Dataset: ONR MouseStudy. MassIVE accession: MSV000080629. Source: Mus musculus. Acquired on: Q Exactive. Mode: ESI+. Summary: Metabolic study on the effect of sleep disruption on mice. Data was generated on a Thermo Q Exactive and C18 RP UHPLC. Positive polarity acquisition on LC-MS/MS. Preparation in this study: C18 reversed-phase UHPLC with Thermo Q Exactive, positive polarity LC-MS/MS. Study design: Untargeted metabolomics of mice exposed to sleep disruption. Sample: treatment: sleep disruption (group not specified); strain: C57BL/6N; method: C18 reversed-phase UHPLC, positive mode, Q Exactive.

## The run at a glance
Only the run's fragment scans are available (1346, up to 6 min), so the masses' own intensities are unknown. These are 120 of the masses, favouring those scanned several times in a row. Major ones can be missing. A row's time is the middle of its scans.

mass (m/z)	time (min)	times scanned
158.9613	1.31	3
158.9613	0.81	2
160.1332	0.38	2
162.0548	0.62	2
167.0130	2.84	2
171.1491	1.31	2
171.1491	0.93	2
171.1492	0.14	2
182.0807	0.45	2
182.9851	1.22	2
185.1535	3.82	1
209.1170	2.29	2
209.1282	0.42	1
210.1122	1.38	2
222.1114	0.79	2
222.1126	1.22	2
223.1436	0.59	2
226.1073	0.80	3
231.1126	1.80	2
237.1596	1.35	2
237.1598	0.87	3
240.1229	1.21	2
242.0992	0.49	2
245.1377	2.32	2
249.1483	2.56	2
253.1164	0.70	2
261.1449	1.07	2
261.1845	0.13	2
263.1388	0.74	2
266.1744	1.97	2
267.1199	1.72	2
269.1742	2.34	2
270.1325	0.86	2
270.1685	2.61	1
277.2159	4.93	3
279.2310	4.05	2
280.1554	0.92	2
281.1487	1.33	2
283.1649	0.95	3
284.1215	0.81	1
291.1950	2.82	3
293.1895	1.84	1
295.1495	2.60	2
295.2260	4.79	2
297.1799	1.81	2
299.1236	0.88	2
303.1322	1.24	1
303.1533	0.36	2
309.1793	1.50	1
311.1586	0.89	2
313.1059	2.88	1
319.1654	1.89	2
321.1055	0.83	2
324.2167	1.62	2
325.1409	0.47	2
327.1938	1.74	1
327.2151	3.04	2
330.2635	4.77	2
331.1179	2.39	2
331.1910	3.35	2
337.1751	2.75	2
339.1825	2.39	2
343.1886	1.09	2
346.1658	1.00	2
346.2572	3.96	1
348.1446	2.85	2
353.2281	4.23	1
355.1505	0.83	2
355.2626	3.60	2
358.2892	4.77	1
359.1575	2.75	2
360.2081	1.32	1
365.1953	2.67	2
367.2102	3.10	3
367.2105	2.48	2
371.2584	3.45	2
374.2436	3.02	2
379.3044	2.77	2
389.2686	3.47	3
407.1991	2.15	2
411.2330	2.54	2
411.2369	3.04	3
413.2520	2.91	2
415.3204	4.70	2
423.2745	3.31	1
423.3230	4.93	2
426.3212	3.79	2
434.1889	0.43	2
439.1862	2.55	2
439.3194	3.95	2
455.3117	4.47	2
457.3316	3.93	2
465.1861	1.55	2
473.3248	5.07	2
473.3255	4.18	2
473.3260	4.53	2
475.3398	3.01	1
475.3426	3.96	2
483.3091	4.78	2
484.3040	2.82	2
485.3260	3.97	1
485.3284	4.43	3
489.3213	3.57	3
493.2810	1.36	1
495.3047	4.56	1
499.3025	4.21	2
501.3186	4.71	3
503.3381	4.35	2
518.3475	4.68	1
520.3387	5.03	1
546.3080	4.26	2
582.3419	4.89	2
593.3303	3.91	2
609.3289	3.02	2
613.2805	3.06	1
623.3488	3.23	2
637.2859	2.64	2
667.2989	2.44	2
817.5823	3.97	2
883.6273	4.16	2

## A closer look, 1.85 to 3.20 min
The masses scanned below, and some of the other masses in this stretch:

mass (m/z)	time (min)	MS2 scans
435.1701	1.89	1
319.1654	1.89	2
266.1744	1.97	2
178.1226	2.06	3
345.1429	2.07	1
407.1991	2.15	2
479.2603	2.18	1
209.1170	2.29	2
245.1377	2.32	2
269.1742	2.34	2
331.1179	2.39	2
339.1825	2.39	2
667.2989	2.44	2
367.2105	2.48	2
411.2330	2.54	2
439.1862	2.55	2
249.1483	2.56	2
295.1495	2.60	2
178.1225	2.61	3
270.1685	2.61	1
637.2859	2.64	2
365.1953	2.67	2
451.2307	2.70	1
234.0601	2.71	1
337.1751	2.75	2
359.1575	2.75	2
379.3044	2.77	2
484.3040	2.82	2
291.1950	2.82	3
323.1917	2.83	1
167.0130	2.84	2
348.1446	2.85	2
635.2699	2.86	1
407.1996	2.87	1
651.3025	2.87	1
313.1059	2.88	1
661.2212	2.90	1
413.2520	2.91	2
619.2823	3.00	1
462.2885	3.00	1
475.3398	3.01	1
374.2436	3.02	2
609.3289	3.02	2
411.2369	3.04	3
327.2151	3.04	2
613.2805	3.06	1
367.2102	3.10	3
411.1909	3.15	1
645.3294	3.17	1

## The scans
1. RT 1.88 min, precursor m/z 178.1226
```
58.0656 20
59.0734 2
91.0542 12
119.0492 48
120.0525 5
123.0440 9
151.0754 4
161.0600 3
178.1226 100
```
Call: Composition C11H16NO+; not identified further.
Chance of each structure for C11H16NO [M]+:
- (3-formylphenyl)methyl-trimethylazanium, C[N+](C)(C)Cc1cccc(C=O)c1 34%
- (2-formylphenyl)methyl-trimethylazanium, C[N+](C)(C)Cc1ccccc1C=O 27%
- trimethyl(phenacyl)azanium, C[N+](C)(C)CC(=O)c1ccccc1 16%
- (4-formylphenyl)methyl-trimethylazanium, C[N+](C)(C)Cc1ccc(C=O)cc1 4%
- something else 19%

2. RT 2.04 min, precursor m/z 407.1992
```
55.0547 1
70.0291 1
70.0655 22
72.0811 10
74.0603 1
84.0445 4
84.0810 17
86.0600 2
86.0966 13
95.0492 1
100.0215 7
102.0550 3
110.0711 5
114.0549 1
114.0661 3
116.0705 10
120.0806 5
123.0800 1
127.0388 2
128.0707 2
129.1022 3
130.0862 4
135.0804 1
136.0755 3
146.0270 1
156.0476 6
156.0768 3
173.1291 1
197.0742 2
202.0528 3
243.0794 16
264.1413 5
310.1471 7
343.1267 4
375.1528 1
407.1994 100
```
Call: Fragments with one fitting formula: 116.0705 C5H10NO2+, 86.0966 C5H12N+, 84.0810 C5H10N+, 72.0811 C4H10N+, 70.0655 C4H8N+.

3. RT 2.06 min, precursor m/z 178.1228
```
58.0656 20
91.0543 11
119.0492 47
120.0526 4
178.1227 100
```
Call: Composition C11H16NO+; not identified further.
Chance of each structure for C11H16NO [M]+:
- (3-formylphenyl)methyl-trimethylazanium, C[N+](C)(C)Cc1cccc(C=O)c1 34%
- (2-formylphenyl)methyl-trimethylazanium, C[N+](C)(C)Cc1ccccc1C=O 27%
- trimethyl(phenacyl)azanium, C[N+](C)(C)CC(=O)c1ccccc1 16%
- (4-formylphenyl)methyl-trimethylazanium, C[N+](C)(C)Cc1ccc(C=O)cc1 4%
- something else 19%

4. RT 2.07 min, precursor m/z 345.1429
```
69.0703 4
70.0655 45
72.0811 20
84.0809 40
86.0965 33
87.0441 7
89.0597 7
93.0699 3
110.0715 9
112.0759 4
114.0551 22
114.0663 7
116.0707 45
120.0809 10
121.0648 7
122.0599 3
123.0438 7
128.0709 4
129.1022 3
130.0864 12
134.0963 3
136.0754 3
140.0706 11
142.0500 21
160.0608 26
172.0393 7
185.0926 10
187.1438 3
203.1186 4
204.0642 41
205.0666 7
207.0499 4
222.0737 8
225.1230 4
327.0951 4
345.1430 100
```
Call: Tentative composition C18H21N2O5+. The call may need more than this one scan.
Chance of each structure for C18H20N2O5 [M+H]+:
- Tyr-Tyr, NC(Cc1ccc(O)cc1)C(=O)NC(Cc1ccc(O)cc1)C(=O)O 38%
- something else 62%

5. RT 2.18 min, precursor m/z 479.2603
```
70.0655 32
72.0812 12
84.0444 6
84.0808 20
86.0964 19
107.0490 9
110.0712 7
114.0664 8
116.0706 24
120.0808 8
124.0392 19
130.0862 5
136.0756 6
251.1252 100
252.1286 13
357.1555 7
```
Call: Fragments with one fitting formula: 116.0706 C5H10NO2+, 86.0964 C5H12N+, 84.0808 C5H10N+, 72.0812 C4H10N+, 70.0655 C4H8N+.

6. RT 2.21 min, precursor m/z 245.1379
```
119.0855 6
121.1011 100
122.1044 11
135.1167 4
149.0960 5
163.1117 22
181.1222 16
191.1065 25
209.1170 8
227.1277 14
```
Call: Fragment formulas: 191.1065 C12H15O2+, 163.1117 C11H15O+. Likely formula C12H20O5 ([M+H]+, ion C12H21O5+).

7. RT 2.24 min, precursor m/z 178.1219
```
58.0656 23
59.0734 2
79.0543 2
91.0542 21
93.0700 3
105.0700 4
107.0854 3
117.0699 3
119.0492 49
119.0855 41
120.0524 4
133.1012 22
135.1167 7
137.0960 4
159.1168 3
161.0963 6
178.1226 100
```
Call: Composition C11H16NO+; not identified further.
Chance of each structure for C11H16NO [M]+:
- (3-formylphenyl)methyl-trimethylazanium, C[N+](C)(C)Cc1cccc(C=O)c1 8%
- (2-formylphenyl)methyl-trimethylazanium, C[N+](C)(C)Cc1ccccc1C=O 5%
- something else 87%

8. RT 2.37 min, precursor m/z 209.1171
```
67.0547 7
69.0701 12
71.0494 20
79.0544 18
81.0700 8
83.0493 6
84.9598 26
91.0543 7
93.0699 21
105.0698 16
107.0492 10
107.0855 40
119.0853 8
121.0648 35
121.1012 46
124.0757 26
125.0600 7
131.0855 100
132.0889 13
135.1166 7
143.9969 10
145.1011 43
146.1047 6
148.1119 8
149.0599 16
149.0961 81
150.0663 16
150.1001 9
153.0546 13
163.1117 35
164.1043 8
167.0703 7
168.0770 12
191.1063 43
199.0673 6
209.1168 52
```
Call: Elutes with scan 6, and together they fit one molecule, C12H20O5, as [M+H]+ there and [M+H-2H2O]+ here. That would make the ion C12H17O3+.

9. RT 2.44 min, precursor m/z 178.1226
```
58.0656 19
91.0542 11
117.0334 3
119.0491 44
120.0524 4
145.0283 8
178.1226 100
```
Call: Composition C11H16NO+; not identified further.
Chance of each structure for C11H16NO [M]+:
- (3-formylphenyl)methyl-trimethylazanium, C[N+](C)(C)Cc1cccc(C=O)c1 34%
- (2-formylphenyl)methyl-trimethylazanium, C[N+](C)(C)Cc1ccccc1C=O 27%
- trimethyl(phenacyl)azanium, C[N+](C)(C)CC(=O)c1ccccc1 16%
- (4-formylphenyl)methyl-trimethylazanium, C[N+](C)(C)Cc1ccc(C=O)cc1 4%
- something else 19%

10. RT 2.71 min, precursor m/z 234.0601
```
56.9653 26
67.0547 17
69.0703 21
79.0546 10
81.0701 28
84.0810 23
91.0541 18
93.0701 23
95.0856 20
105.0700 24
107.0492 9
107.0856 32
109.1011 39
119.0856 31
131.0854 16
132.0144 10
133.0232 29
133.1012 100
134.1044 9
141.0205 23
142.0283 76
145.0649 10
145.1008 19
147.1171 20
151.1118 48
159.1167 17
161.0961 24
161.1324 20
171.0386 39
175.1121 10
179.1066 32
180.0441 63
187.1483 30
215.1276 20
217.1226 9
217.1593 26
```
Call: Fragments with one fitting formula: 119.0856 C9H11+, 107.0856 C8H11+, 105.0700 C8H9+, 93.0701 C7H9+, 81.0701 C6H9+.

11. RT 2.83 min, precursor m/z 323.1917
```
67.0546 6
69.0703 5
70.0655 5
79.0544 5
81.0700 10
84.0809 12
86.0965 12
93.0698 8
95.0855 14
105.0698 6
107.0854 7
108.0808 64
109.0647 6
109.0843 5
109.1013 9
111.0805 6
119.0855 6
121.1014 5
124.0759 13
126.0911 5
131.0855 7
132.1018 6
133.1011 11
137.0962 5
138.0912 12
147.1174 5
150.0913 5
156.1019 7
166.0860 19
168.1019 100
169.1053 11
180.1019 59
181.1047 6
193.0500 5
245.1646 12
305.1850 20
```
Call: Fragments with one fitting formula: 108.0808 C7H10N+, 95.0855 C7H11+, 86.0965 C5H12N+, 84.0809 C5H10N+, 81.0700 C6H9+. Ranked ion formulas (unconfirmed): C12H27N4O6+, score 0.08.

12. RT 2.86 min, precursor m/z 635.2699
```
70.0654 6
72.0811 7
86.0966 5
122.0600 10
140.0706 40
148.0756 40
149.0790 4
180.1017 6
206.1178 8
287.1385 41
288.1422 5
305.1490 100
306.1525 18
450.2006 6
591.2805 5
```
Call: Likely formula C33H38N4O9 ([M+H]+, ion C33H39N4O9+). This scan alone may not settle the call.

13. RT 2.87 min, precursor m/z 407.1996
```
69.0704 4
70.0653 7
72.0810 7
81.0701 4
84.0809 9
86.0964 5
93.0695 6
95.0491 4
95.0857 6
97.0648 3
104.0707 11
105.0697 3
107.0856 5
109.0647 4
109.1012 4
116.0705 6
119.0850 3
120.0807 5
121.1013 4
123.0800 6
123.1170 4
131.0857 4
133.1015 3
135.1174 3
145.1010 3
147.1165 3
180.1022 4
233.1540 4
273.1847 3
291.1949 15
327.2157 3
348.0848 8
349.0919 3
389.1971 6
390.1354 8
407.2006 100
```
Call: Fragments with one fitting formula: 116.0705 C5H10NO2+, 104.0707 C4H10NO2+, 84.0809 C5H10N+, 72.0810 C4H10N+, 70.0653 C4H8N+. Ranked ion formulas (unconfirmed): C21H31N2O4S+, score 0.11.

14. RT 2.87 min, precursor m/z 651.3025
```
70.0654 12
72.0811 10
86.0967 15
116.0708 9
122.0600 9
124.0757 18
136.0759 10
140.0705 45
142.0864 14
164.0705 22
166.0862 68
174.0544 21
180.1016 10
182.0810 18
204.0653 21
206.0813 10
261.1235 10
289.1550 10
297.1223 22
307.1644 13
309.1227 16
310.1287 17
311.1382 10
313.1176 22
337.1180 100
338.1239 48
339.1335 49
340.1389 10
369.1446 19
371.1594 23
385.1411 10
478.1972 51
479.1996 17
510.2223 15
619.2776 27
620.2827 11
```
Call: Losses from the precursor: CH4O to 619.2776. Likely formula C34H42N4O9 ([M+H]+, ion C34H43N4O9+).

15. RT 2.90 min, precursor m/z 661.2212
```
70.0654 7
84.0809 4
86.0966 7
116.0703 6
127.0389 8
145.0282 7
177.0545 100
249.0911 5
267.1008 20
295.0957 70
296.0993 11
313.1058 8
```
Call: Fragments with one fitting formula: 116.0703 C5H10NO2+, 86.0966 C5H12N+, 70.0654 C4H8N+.

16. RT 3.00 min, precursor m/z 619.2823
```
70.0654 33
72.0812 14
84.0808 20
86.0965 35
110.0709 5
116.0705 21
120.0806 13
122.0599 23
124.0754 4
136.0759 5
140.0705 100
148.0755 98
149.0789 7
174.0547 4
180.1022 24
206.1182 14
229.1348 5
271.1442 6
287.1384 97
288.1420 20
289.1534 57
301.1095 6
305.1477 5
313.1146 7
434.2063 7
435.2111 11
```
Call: Fragments with one fitting formula: 116.0705 C5H10NO2+, 86.0965 C5H12N+, 84.0808 C5H10N+, 72.0812 C4H10N+, 70.0654 C4H8N+.

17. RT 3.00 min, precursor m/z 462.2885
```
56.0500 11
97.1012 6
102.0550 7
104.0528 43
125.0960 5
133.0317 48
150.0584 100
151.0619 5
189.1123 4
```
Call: Tentative composition C23H44NO6S+.

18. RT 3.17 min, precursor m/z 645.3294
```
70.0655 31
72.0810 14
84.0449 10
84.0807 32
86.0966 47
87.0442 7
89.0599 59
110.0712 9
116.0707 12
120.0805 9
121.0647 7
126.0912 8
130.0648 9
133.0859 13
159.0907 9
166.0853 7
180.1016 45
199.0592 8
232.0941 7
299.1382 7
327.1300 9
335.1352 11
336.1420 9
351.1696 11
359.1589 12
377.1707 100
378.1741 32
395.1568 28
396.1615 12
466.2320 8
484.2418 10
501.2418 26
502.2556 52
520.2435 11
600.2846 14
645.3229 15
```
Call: Fragments with one fitting formula: 89.0599 C4H9O2+, 86.0966 C5H12N+, 84.0807 C5H10N+, 72.0810 C4H10N+, 70.0655 C4H8N+.

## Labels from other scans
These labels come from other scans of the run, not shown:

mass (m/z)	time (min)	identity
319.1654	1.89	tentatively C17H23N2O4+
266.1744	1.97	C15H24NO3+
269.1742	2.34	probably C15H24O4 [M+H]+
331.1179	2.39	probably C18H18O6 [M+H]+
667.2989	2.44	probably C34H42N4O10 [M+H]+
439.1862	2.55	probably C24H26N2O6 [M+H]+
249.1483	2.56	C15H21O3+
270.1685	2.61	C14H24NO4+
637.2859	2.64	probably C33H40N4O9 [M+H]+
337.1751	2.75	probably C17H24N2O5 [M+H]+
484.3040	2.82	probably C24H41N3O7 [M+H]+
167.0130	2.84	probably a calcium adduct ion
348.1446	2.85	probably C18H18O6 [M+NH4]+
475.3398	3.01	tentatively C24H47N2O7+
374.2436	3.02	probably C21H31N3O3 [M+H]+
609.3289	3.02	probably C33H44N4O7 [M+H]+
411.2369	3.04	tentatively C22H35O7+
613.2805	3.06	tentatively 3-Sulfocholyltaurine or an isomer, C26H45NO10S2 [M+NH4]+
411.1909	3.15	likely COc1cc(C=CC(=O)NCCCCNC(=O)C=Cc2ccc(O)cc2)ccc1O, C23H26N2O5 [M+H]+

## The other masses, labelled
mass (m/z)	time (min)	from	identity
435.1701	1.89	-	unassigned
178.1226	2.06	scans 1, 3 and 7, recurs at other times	C11H16NO+ (perhaps background, or a peak's tail)
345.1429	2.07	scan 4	tentatively C18H21N2O5+
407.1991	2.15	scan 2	unassigned
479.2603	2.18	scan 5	unassigned
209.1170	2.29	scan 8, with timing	probably [M+H-2H2O]+ of the molecule that gives 245.1377 (C12H20O5)
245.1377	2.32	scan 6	probably C12H20O5 [M+H]+
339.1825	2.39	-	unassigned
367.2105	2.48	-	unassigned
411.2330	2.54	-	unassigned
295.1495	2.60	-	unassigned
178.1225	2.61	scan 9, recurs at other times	C11H16NO+ (perhaps background, or a peak's tail)
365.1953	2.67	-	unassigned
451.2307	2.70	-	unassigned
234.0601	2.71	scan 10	unassigned
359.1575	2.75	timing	probably [M+Na]+ of the molecule that gives 337.1751 (C17H24N2O5)
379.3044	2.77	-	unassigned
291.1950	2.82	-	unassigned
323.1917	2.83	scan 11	unassigned
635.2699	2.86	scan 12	probably C33H38N4O9 [M+H]+
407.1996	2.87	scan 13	unassigned
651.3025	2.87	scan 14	probably C34H42N4O9 [M+H]+
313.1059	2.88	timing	probably [M+H-H2O]+ of the molecule that gives 348.1446 (C18H18O6)
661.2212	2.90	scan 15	unassigned
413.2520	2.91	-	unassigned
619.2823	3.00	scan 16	unassigned
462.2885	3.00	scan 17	tentatively C23H44NO6S+
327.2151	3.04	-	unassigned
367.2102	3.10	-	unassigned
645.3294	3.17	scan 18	unassigned

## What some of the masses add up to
- At 2.32 min, 2 masses probably come from one molecule, C12H20O5: 245.1377 [M+H]+ and 209.1170 [M+H-2H2O]+.
- At 2.75 min, 2 masses probably come from one molecule, C17H24N2O5: 337.1751 [M+H]+ and 359.1575 [M+Na]+.
- At 2.85 min, 2 masses probably come from one molecule, C18H18O6: 348.1446 [M+NH4]+ and 313.1059 [M+H-H2O]+.